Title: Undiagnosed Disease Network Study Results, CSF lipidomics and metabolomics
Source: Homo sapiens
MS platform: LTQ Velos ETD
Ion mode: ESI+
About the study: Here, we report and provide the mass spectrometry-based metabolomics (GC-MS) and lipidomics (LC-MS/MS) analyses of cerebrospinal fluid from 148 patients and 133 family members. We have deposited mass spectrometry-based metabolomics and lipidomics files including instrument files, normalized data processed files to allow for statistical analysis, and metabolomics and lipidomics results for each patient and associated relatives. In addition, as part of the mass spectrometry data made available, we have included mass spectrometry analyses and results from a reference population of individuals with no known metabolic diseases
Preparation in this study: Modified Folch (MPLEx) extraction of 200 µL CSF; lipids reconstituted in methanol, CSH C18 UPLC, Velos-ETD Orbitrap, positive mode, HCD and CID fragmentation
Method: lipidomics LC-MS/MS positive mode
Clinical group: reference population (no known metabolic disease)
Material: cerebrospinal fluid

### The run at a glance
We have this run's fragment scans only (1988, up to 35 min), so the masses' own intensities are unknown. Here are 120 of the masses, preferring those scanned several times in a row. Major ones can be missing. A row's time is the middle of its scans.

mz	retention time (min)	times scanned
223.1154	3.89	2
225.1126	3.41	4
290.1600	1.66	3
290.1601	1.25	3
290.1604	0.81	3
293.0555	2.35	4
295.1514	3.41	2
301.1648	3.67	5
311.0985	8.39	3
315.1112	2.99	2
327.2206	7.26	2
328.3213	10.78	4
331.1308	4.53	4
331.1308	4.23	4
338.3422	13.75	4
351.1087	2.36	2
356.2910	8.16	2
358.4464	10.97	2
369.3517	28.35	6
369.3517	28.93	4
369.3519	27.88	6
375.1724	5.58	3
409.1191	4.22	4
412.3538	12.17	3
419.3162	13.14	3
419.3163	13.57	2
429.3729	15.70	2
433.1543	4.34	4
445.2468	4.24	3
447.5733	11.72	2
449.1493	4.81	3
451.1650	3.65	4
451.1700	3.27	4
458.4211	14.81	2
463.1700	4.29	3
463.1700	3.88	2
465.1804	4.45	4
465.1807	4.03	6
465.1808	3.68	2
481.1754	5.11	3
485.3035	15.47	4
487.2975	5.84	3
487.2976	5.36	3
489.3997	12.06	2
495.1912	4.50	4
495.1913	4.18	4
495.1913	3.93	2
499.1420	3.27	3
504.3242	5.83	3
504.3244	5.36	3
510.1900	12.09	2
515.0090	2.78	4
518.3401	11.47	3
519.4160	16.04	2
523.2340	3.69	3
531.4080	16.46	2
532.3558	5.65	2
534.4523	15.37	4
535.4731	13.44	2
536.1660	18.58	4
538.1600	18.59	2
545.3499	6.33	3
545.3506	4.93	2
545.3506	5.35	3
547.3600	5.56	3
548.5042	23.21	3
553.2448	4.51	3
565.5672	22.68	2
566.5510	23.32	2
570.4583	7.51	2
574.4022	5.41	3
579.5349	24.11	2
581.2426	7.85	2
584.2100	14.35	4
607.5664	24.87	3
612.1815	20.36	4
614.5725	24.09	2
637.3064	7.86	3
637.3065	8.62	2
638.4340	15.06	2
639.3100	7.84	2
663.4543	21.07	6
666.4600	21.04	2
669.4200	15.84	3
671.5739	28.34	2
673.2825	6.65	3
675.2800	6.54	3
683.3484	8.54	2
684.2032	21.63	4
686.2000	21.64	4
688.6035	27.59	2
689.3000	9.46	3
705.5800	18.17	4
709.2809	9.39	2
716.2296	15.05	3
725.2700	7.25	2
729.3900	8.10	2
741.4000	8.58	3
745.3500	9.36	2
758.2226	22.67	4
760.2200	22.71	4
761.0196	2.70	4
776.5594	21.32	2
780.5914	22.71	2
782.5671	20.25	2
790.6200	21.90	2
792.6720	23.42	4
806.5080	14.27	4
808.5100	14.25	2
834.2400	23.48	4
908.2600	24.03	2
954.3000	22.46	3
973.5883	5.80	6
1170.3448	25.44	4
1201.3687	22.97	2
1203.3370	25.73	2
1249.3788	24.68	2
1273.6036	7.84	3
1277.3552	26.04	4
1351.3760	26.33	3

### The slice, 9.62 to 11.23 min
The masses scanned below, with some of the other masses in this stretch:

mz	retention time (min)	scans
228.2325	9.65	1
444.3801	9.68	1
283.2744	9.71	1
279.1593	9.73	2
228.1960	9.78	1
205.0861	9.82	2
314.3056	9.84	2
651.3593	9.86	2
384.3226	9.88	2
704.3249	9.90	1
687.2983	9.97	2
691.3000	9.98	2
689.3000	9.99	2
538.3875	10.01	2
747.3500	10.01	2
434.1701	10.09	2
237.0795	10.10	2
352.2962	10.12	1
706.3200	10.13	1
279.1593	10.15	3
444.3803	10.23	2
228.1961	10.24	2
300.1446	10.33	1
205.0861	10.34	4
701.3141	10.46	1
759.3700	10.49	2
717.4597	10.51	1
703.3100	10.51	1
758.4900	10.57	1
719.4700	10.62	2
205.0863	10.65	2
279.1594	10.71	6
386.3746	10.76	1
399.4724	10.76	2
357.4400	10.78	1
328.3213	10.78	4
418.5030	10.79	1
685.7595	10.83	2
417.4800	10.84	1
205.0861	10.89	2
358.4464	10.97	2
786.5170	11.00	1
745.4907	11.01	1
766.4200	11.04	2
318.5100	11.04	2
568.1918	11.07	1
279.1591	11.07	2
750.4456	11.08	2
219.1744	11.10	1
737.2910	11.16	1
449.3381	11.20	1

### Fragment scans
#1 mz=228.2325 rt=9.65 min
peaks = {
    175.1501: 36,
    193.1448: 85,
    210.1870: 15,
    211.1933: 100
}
The ion is C14H30NO+. Some main peaks are unassigned, so the spectrum may be mixed.

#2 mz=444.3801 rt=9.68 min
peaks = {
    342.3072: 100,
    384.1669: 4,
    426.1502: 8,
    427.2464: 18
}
Ion formula probably C24H50N3O4+. A better scan would help confirm this. Some main peaks are unassigned, so the spectrum may be mixed.

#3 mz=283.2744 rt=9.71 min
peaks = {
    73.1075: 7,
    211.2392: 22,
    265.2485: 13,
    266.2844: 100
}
Ion formula probably C17H35N2O+. A better scan would help confirm this. Some main peaks are unassigned, so the spectrum may be mixed.

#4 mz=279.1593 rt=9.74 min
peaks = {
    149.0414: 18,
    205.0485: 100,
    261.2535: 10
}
The ion is C16H23O4+. A better scan would help confirm this. Some main peaks are unassigned, so the spectrum may be mixed.

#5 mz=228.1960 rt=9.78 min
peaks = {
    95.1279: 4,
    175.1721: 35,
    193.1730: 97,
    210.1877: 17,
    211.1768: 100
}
Ion formula probably C13H26NO2+. Some main peaks are unassigned, so the spectrum may be mixed.

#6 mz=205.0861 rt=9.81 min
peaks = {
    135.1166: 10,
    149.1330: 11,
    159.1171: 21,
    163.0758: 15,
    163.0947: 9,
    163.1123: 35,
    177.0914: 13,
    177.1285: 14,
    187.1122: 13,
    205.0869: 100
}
Ion formula probably C12H13O3+. A better scan would help confirm this.

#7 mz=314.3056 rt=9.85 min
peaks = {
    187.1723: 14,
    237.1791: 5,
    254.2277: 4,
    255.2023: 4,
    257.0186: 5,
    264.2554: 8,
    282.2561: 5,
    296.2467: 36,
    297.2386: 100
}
Ion formula probably C19H40NO2+. Some main peaks are unassigned, so the spectrum may be mixed.

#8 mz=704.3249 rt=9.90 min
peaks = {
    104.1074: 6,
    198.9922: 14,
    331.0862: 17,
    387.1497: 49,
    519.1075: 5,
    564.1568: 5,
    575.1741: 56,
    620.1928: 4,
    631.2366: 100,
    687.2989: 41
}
Mass differences fit NH3 to 687.2989. By mass alone: 104.1074 C5H14NO+.

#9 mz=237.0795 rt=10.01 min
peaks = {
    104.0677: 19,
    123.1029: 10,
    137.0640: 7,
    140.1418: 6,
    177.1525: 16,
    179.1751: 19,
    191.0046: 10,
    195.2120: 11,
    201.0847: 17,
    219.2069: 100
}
Ion formula probably C12H14ClN2O+. A better scan would help confirm this.

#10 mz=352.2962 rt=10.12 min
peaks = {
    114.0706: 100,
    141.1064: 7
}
Ion formula probably C20H38N3O2+. Some main peaks are unassigned, so the spectrum may be mixed.

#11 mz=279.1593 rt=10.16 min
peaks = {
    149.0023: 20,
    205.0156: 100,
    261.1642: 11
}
The ion is C16H23O4+. A better scan would help confirm this. Some main peaks are unassigned, so the spectrum may be mixed.

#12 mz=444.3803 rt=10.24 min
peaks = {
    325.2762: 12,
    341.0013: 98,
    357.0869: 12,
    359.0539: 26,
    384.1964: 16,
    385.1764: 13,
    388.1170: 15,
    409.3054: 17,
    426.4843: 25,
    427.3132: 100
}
Reads as siloxane background ion. A better scan would help confirm this. Confidence 0.93.

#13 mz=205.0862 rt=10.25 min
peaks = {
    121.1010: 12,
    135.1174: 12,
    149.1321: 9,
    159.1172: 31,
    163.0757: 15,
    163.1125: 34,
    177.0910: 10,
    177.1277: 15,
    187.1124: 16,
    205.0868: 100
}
Ion formula probably C12H13O3+. A better scan would help confirm this.

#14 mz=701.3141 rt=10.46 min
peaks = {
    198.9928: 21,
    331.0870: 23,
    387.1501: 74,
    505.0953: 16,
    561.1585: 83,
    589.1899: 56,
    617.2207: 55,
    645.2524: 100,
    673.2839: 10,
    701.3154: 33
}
Tentative formulas, best first: C35H50NaO13+ 0.17. Mass differences fit C2H4 to 673.2839, C4H8 to 645.2524.

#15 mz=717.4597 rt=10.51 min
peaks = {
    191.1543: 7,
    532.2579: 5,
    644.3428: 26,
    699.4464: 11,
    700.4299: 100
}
Ion formula probably C42H61N4O6+. A better scan would help confirm this.

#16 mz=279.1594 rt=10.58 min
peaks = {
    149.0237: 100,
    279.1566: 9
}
Tentatively Dibutyl phthalate, CCCCOC(=O)c1ccccc1C(=O)OCCCC or a related isomer (C16H22O4, [M+H]+). Confidence 0.53. Class: Benzene and substituted derivatives.
Structure candidates for C16H22O4 [M+H]+, most likely first: Dibutyl phthalate, CCCCOC(=O)c1ccccc1C(=O)OCCCC, p=0.37; Octyl hydrogen phthalate, CCCCCCCCOC(=O)c1ccccc1C(=O)O, p=0.05; Diisobutyl phthalate, CC(C)COC(=O)c1ccccc1C(=O)OCC(C)C, p=0.05; not listed, p=0.53
Fragment ions: 279.1566 = C16H23O4+ (precursor); 149.0237 = C8H5O3+ loss of C8H18O

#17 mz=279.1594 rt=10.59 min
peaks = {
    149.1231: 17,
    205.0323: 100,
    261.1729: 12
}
The ion is C16H23O4+. A better scan would help confirm this. Some main peaks are unassigned, so the spectrum may be mixed.

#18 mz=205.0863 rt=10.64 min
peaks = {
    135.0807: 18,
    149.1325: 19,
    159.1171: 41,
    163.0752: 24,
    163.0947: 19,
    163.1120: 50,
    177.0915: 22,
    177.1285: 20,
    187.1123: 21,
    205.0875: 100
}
Ion formula probably C12H13O3+. A better scan would help confirm this.

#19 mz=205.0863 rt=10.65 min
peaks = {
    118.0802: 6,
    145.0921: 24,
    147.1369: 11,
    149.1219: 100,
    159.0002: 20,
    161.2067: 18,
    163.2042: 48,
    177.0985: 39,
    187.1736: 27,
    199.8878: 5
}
Ion formula probably C12H13O3+. A better scan would help confirm this. Some main peaks are unassigned, so the spectrum may be mixed.

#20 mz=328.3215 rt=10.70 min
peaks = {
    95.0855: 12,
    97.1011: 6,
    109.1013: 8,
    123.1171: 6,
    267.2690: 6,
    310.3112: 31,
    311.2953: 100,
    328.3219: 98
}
Likely NAE 18:0, CCCCCCCCCCCCCCCCCC(=O)NCCO or a close isomer (C20H41NO2, [M+H]+). Confidence 0.70. Class: Organonitrogen compounds.
Fragment ions: 328.3219 = C20H42NO2+ (precursor); 311.2953 = C20H39O2+ loss of NH3; 310.3112 = C20H40NO+ loss of H2O; 267.2690 = C18H35O+ loss of C2H7NO; 123.1171 = C9H15+; 109.1013 = C8H13+; 97.1011 = C7H13+; 95.0855 = C7H11+

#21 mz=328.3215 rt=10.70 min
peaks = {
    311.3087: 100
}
The ion is C20H42NO2+. A better scan would help confirm this. Some main peaks are unassigned, so the spectrum may be mixed.

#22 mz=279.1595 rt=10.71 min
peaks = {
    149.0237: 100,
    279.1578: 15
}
Tentatively Dibutyl phthalate, CCCCOC(=O)c1ccccc1C(=O)OCCCC or a related isomer (C16H22O4, [M+H]+). Confidence 0.51. Class: Benzene and substituted derivatives.
Fragment ions: 279.1578 = C16H23O4+ (precursor); 149.0237 = C8H5O3+ loss of C8H18O

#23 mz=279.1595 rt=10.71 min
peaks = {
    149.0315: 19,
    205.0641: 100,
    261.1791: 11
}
The ion is C16H23O4+. A better scan would help confirm this. Some main peaks are unassigned, so the spectrum may be mixed.

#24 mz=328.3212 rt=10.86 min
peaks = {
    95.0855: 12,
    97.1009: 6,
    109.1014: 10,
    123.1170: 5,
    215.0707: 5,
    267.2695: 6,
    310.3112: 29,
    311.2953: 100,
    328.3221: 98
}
Likely NAE 18:0, CCCCCCCCCCCCCCCCCC(=O)NCCO or a close isomer (C20H41NO2, [M+H]+). Confidence 0.70. Class: Organonitrogen compounds.
Fragment ions: 328.3221 = C20H42NO2+ (precursor); 311.2953 = C20H39O2+ loss of NH3; 310.3112 = C20H40NO+ loss of H2O; 267.2695 = C18H35O+ loss of C2H7NO; 123.1170 = C9H15+; 109.1014 = C8H13+; 97.1009 = C7H13+; 95.0855 = C7H11+

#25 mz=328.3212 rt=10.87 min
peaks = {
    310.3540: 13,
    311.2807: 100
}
The ion is C20H42NO2+.

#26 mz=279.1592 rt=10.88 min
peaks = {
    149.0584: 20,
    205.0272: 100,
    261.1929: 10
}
The ion is C16H23O4+. A better scan would help confirm this. Some main peaks are unassigned, so the spectrum may be mixed.

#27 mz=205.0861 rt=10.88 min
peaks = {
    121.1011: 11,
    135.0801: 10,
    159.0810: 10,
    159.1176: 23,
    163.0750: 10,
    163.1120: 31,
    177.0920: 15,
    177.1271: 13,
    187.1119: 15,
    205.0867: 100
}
Ion formula probably C12H13O3+. A better scan would help confirm this.

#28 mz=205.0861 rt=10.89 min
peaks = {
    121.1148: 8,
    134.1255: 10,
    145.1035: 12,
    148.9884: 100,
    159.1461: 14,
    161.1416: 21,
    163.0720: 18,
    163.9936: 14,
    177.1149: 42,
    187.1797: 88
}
Ion formula probably C12H13O3+. A better scan would help confirm this. Some main peaks are unassigned, so the spectrum may be mixed.

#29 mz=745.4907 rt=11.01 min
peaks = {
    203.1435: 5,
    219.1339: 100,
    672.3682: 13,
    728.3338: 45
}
Likely formula C44H61N3O6 ([M+NH4]+, ion C44H65N4O6+). Another ion of the same compound would help confirm this. Confidence 0.73.
Fragment ions: 219.1339 = C9H19N2O4+; 203.1435 = C14H19O+

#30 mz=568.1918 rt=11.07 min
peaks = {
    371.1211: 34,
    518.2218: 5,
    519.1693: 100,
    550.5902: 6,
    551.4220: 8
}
Reads as siloxane background ion. A better scan would help confirm this. Confidence 0.93.

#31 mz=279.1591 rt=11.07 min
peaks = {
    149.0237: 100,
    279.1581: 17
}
Tentatively Dibutyl phthalate, CCCCOC(=O)c1ccccc1C(=O)OCCCC or a related isomer (C16H22O4, [M+H]+). Confidence 0.52. Class: Benzene and substituted derivatives.
Fragment ions: 279.1581 = C16H23O4+ (precursor); 149.0237 = C8H5O3+ loss of C8H18O

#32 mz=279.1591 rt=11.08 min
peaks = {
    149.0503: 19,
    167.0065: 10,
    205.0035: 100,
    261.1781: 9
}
The ion is C16H23O4+. A better scan would help confirm this. Some main peaks are unassigned, so the spectrum may be mixed.

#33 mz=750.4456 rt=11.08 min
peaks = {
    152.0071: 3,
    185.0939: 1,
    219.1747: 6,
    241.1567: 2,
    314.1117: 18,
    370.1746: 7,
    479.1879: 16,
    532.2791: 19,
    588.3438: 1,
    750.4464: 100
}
Elutes with scan 29, and together they fit one molecule, C44H61N3O6, as [M+NH4]+ there and [M+Na]+ here. So this ion is probably C44H61N3NaO6+.
Structure candidates for C44H61N3O6 [M+Na]+, most likely first: CC(C)(C)c1cc(Cn2c(=O)n(Cc3cc(C(C)(C)C)c(O)c(C(C)(C)C)c3)c(=O)n(Cc3cc(C(C)(C)C)c(O)c(C(C)(C)C)c3)c2=O)ccc1O, p=0.24; CCCCc1cc(O)ccc1Cn1c(=O)n(Cc2cc(CCCC)c(O)c(CCCC)c2)c(=O)n(Cc2cc(CCCC)c(O)c(CCCC)c2)c1=O, p=0.03; not listed, p=0.73
Fragment ions: 750.4464 = C44H61N3NaO6+ (precursor); 532.2791 = C29H39N3NaO5+; 370.1746 = C18H25N3NaO4+; 314.1117 = C14H17N3NaO4+; 241.1567 = C15H22NaO+; 219.1747 = C15H23O+; 185.0939 = C11H14NaO+; 152.0071 = C3H3N3NaO3+

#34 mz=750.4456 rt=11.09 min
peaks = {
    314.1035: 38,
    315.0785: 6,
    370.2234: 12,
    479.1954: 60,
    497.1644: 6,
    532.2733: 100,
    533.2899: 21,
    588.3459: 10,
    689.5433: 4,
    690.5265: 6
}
Appears at about the same time as scan 29, and the two masses fit one molecule, C44H61N3O6, as [M+NH4]+ there and [M+Na]+ here. So this ion is probably C44H61N3NaO6+.
Fragment ions: 588.3459 = C38H47NNaO3+ loss of C6H14N2O3; 533.2899 = C33H41O6+; 479.1954 = C28H28N2NaO4+; 370.2234 = C19H32NO6+; 315.0785 = C22H12NaO+; 314.1035 = C17H16NO5+

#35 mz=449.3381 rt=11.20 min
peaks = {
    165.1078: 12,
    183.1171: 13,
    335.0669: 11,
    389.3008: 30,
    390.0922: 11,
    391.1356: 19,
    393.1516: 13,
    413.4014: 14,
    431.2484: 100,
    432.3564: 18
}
Ion formula probably C26H45N2O4+. A better scan would help confirm this.

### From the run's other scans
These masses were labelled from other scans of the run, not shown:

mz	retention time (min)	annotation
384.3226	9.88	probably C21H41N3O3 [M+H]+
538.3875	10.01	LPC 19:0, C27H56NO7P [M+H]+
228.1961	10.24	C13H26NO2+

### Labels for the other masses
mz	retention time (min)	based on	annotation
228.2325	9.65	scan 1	probably C14H30NO+ (the spectrum may be mixed)
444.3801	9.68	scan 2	tentatively C24H50N3O4+ (the spectrum may be mixed)
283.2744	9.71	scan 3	tentatively C17H35N2O+ (the spectrum may be mixed)
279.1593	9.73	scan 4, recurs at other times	probably C16H23O4+ (the spectrum may be mixed) (perhaps background, or a peak's tail)
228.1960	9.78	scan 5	tentatively C13H26NO2+ (the spectrum may be mixed)
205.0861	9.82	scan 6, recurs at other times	tentatively C12H13O3+ (perhaps background, or a peak's tail)
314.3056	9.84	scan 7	tentatively C19H40NO2+ (the spectrum may be mixed)
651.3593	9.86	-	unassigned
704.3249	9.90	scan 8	unassigned
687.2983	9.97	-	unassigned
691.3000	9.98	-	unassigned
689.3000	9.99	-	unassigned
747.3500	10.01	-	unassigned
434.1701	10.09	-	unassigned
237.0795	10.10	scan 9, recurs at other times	tentatively C12H14ClN2O+ (perhaps background, or a peak's tail)
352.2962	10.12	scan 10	tentatively C20H38N3O2+ (the spectrum may be mixed)
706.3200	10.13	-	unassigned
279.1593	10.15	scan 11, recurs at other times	probably C16H23O4+ (the spectrum may be mixed) (perhaps background, or a peak's tail)
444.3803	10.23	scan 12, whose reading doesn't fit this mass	unassigned
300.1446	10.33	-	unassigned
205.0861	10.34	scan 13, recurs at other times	tentatively C12H13O3+ (perhaps background, or a peak's tail)
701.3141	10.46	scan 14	unassigned
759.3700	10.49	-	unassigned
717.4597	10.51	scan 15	tentatively C42H61N4O6+
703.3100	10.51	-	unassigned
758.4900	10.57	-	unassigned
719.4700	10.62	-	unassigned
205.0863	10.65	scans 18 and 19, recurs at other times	tentatively C12H13O3+ (perhaps background, or a peak's tail)
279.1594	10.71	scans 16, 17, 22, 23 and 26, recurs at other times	tentatively Dibutyl phthalate or an isomer, C16H22O4 [M+H]+, usually a lab contaminant (perhaps background, or a peak's tail)
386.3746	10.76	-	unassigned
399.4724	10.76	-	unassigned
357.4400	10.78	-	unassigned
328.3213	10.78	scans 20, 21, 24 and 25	likely NAE 18:0 or an isomer, C20H41NO2 [M+H]+
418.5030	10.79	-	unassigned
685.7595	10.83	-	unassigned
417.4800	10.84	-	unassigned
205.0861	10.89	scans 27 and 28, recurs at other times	tentatively C12H13O3+ (perhaps background, or a peak's tail)
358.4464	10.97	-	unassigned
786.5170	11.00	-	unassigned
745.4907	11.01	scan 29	probably C44H61N3O6 [M+NH4]+
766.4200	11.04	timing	probably [M+K]+ of the molecule that gives 745.4907 (C44H61N3O6)
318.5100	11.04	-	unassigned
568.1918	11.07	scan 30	probably a siloxane background ion
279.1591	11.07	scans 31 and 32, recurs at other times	tentatively Dibutyl phthalate or an isomer, C16H22O4 [M+H]+, usually a lab contaminant (perhaps background, or a peak's tail)
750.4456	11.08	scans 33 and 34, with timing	probably [M+Na]+ of the molecule that gives 745.4907 (C44H61N3O6)
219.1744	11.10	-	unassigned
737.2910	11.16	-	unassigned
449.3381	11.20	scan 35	tentatively C26H45N2O4+

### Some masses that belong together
- At 11.01 min, 3 masses probably come from one molecule, C44H61N3O6: 745.4907 [M+NH4]+, 750.4456 [M+Na]+ and 766.4200 [M+K]+.